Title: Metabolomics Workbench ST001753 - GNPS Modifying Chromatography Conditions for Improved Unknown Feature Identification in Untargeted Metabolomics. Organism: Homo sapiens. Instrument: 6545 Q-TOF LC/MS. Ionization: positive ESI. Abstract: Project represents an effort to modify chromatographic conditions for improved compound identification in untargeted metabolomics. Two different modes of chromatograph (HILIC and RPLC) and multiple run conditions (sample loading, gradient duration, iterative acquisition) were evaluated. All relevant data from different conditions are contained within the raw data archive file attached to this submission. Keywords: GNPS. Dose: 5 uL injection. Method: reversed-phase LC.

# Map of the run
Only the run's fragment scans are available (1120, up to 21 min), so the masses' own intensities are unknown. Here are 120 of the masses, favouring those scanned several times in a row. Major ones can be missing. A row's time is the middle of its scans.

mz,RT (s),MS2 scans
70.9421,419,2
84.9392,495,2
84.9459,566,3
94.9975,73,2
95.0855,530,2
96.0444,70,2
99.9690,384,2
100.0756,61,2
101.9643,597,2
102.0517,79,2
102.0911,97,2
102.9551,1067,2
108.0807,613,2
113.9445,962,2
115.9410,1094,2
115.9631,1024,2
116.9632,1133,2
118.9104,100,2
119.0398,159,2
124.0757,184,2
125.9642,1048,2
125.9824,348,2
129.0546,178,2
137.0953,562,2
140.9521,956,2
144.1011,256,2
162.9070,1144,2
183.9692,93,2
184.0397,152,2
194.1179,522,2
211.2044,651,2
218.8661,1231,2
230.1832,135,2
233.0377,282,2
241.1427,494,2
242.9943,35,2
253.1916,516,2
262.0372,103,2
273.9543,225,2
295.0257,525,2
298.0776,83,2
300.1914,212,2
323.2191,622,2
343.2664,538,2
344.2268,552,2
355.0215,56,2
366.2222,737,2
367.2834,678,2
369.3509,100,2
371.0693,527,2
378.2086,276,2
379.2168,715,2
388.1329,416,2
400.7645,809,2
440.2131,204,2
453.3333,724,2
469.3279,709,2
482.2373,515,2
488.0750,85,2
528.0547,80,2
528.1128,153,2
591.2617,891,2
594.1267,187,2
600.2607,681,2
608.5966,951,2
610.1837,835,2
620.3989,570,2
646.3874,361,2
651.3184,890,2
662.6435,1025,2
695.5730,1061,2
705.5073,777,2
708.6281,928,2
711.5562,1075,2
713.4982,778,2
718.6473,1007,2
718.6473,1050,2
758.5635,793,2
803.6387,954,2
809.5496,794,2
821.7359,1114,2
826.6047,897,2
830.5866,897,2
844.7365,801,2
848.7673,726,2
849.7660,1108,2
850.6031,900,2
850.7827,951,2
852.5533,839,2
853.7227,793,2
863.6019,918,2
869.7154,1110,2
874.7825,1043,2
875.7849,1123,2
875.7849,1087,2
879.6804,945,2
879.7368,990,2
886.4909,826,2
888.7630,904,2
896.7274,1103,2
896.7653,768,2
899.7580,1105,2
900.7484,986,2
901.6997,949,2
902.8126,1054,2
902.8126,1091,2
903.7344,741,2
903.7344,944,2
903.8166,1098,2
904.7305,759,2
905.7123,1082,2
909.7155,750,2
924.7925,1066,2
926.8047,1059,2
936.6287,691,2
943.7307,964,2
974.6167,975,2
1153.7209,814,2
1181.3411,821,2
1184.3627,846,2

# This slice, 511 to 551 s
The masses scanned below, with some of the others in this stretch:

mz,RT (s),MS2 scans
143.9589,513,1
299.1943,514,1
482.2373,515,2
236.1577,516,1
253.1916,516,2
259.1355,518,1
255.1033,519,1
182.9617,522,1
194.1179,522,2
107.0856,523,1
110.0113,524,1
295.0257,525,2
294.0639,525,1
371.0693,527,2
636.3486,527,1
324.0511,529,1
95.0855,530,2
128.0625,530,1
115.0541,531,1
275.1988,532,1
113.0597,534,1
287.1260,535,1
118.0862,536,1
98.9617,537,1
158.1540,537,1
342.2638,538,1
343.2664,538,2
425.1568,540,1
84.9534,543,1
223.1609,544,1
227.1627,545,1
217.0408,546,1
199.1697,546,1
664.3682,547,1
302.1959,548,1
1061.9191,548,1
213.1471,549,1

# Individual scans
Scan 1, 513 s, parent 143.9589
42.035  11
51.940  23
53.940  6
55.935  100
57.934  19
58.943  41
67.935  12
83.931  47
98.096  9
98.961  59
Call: Reads as inorganic or metal-containing ion.

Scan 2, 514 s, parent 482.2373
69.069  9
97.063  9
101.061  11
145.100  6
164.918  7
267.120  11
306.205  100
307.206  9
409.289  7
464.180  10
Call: Neutral losses: C6H8O6 to 306.205. Fragments with one fitting formula: 69.069 C5H9+.

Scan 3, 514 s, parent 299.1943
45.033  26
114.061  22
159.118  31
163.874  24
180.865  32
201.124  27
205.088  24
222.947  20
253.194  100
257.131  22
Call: Fragments with one fitting formula: 45.033 C2H5O+.

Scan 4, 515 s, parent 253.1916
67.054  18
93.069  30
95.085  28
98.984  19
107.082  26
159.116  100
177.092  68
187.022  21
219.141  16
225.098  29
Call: Ranked ion formulas (unconfirmed): C14H25N2O2+ 0.24. Fragments with one fitting formula: 95.085 C7H11+, 67.054 C5H7+.

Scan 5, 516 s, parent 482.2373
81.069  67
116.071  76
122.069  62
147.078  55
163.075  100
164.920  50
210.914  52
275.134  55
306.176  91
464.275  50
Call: Fragments with one fitting formula: 116.071 C5H10NO2+.

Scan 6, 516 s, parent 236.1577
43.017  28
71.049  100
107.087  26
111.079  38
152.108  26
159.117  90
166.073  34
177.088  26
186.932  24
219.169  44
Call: No annotation.

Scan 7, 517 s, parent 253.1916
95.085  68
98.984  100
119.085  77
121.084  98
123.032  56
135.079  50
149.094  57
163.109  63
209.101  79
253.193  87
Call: Fragments with one fitting formula: 119.085 C9H11+, 95.085 C7H11+.

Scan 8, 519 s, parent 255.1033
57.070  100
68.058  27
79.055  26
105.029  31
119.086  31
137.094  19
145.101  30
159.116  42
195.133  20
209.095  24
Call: Ranked ion formulas (unconfirmed): C16H15O3+ 0.30. Fragments with one fitting formula: 145.101 C11H13+, 119.086 C9H11+, 79.055 C6H7+, 57.070 C4H9+.

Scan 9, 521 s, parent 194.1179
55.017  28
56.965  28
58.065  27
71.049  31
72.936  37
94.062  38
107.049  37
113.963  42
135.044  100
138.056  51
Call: Ion C11H16NO2+, likely [M+H]+ of C11H15NO2; structure open.
Annotated peaks: 135.044 = C8H7O2+ (loss of C3H9N); 107.049 = C7H7O+ (loss of C4H9NO); 71.049 = C4H7O+; 58.065 = C3H8N+; 55.017 = C3H3O+

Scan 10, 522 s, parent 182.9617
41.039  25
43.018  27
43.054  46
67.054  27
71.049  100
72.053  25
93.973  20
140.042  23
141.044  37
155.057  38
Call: No annotation.

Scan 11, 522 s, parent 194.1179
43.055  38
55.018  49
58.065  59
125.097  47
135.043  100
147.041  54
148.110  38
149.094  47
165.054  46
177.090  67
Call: Ion C11H16NO2+, likely [M+H]+ of C11H15NO2; structure open.
Annotated peaks: 177.090 = C11H13O2+ (loss of NH3); 135.043 = C8H7O2+ (loss of C3H9N); 125.097 = C8H13O+ (loss of C3H3NO); 58.065 = C3H8N+; 55.018 = C3H3O+; 43.055 = C3H7+

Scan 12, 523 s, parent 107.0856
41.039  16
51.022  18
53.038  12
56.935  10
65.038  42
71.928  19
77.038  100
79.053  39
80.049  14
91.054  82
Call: Ion formula C8H11+; adduct and structure open.
Annotated peaks: 91.054 = C7H7+ (loss of CH4); 79.053 = C6H7+ (loss of C2H4); 77.038 = C6H5+ (loss of C2H6); 65.038 = C5H5+ (loss of C3H6); 53.038 = C4H5+ (loss of C4H6); 51.022 = C4H3+ (loss of C4H8); 41.039 = C3H5+ (loss of C5H6)

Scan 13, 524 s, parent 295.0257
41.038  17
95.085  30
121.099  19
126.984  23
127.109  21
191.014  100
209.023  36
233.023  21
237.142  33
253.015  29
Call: Neutral losses: C2H2O to 253.015. Fragments with one fitting formula: 41.038 C3H5+.

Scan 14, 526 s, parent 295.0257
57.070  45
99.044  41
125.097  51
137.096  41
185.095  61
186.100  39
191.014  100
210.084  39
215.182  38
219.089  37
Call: Fragments with one fitting formula: 57.070 C4H9+.

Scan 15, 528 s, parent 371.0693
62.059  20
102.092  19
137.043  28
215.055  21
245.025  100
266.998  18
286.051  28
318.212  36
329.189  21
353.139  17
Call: Fragments with one fitting formula: 102.092 C5H12NO+, 62.059 C2H8NO+.

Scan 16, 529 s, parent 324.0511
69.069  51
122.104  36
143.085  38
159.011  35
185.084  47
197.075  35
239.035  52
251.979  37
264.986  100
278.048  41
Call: Fragments with one fitting formula: 143.085 C11H11+, 69.069 C5H9+.

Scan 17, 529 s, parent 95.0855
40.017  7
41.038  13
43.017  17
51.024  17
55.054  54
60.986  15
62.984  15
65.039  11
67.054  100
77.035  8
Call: Tentative composition C7H11+. This spectrum alone may not be enough to confirm it.
Annotated peaks: 67.054 = C5H7+ (loss of C2H4); 65.039 = C5H5+ (loss of C2H6); 55.054 = C4H7+ (loss of C3H4); 41.038 = C3H5+ (loss of C4H6)

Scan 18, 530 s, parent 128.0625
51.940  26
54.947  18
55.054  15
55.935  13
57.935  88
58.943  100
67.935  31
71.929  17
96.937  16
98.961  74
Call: Unassigned.

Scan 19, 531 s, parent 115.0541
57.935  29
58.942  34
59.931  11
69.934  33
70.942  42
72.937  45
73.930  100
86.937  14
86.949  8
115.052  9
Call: Tentative composition C9H7+. This spectrum alone may not be enough to confirm it. Much of the strong signal is not assigned to this ion.

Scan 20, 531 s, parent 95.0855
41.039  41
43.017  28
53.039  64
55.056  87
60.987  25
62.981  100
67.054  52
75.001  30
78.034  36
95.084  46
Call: Tentative composition C7H11+. This spectrum alone may not be enough to confirm it. Much of the strong signal is not assigned to this ion.

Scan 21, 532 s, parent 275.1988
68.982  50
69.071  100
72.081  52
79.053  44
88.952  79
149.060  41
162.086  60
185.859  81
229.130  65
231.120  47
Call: Fragments with one fitting formula: 72.081 C4H10N+, 69.071 C5H9+.

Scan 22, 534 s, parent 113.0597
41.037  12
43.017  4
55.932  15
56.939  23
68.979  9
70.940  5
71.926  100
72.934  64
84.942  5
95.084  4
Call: Tentative composition C6H9O2+. May be an in-source fragment. Much of the strong signal is not assigned to this ion.

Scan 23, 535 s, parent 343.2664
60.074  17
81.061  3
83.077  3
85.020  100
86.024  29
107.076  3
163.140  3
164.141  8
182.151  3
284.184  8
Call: Tentative composition C19H36NO4+. The selected precursor is its M+1 isotope peak.

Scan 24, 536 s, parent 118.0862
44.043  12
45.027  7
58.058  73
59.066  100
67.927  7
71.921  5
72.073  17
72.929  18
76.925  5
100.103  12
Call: Tentative composition C5H12NO2+. Much of the strong signal is not assigned to this ion.

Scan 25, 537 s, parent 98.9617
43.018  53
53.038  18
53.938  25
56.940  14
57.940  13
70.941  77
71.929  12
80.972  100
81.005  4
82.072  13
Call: Reads as inorganic or metal-containing ion.

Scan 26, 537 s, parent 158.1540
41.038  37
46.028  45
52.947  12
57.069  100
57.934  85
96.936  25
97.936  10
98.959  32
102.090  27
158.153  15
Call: Ion C9H20NO+, likely [M+H]+ of C9H19NO; structure open.
Annotated peaks: 158.153 = precursor; 102.090 = C5H12NO+ (loss of C4H8); 57.069 = C4H9+; 46.028 = CH4NO+; 41.038 = C3H5+
Structure candidates for C9H19NO [M+H]+, most likely first: N,N-dibutylformamide, CCCCN(C=O)CCCC: 11%; N,N-bis(2-methylpropyl)formamide, CC(C)CN(C=O)CC(C)C: 6%; other: 83%

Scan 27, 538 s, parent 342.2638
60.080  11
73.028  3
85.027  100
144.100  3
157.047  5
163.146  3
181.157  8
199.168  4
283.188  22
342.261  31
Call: Level 3: CAR 12:1 | C19H35NO4 | [M+H]+.
Annotated peaks: 342.261 = precursor; 283.188 = C16H27O4+ (loss of C3H9N); 199.168 = C12H23O2+; 181.157 = C12H21O+; 85.027 = C4H5O2+; 60.080 = C3H10N+

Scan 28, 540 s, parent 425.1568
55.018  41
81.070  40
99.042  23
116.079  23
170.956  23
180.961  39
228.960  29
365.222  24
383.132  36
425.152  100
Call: Fragments with one fitting formula: 81.070 C6H9+, 55.018 C3H3O+.

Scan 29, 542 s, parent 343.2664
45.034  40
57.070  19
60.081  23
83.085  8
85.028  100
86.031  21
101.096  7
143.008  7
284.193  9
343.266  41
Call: Tentative composition C19H36NO4+. Likely class: Fatty Acyls. The selected precursor is its M+1 isotope peak.

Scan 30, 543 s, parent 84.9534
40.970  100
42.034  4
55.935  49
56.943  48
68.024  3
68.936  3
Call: Reads as inorganic or metal-containing ion.

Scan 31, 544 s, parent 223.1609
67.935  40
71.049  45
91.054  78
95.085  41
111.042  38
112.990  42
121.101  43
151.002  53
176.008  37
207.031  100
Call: Unknown.

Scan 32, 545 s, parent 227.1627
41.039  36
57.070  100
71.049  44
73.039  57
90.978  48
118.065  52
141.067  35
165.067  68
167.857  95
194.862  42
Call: Tentative composition C13H23O3+. This spectrum alone may not be enough to confirm it. Much of the strong signal is not assigned to this ion.

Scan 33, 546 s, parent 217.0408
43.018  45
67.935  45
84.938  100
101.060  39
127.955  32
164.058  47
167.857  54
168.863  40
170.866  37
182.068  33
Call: Unknown.

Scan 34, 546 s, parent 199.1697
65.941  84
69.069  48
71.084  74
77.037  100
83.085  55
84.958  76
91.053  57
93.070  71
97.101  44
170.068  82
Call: Ion C12H23O2+, likely [M+H]+ of C12H22O2; structure open. Much of the strong signal is not assigned to this ion.

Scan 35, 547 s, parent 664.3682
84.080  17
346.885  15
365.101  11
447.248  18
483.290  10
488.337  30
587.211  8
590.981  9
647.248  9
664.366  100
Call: Ranked ion formulas (unconfirmed): C35H54NO11+ 0.18. Neutral losses: C6H8O6 to 488.337. Fragments with one fitting formula: 84.080 C5H10N+. Commonly read as 84.080 (lysine or pipecolate immonium), though other structures fit.

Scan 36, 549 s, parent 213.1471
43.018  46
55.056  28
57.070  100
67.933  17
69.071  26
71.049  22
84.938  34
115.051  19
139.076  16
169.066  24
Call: Fragments with one fitting formula: 57.070 C4H9+, 43.018 C2H3O+.

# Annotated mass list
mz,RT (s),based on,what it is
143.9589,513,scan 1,probably an inorganic or metal-containing ion
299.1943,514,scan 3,unassigned
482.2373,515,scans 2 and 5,unassigned
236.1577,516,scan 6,unassigned
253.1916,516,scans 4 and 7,unassigned
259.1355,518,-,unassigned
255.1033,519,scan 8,unassigned
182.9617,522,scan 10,unassigned
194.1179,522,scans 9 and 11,probably C11H15NO2 [M+H]+
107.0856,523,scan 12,C8H11+
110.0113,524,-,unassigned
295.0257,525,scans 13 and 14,unassigned
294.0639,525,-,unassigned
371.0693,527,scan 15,unassigned
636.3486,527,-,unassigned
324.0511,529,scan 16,unassigned
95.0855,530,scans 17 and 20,tentatively C7H11+
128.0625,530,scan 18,unassigned
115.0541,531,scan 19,tentatively C9H7+ (the spectrum may be mixed)
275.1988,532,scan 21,unassigned
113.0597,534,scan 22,tentatively C6H9O2+ (the spectrum may be mixed)
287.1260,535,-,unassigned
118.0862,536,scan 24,tentatively C5H12NO2+ (the spectrum may be mixed)
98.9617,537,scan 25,probably an inorganic or metal-containing ion
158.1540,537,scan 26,probably C9H19NO [M+H]+
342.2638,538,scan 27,"CAR 12:1, C19H35NO4 [M+H]+"
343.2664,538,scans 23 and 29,perhaps an isotope peak of C19H36NO4+
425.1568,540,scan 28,unassigned
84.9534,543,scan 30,probably an inorganic or metal-containing ion
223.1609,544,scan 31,unassigned
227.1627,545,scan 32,tentatively C13H23O3+ (the spectrum may be mixed)
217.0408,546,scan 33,unassigned
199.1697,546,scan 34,probably C12H22O2 [M+H]+ (the spectrum may be mixed)
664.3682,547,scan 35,unassigned
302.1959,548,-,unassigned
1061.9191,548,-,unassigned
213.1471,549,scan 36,unassigned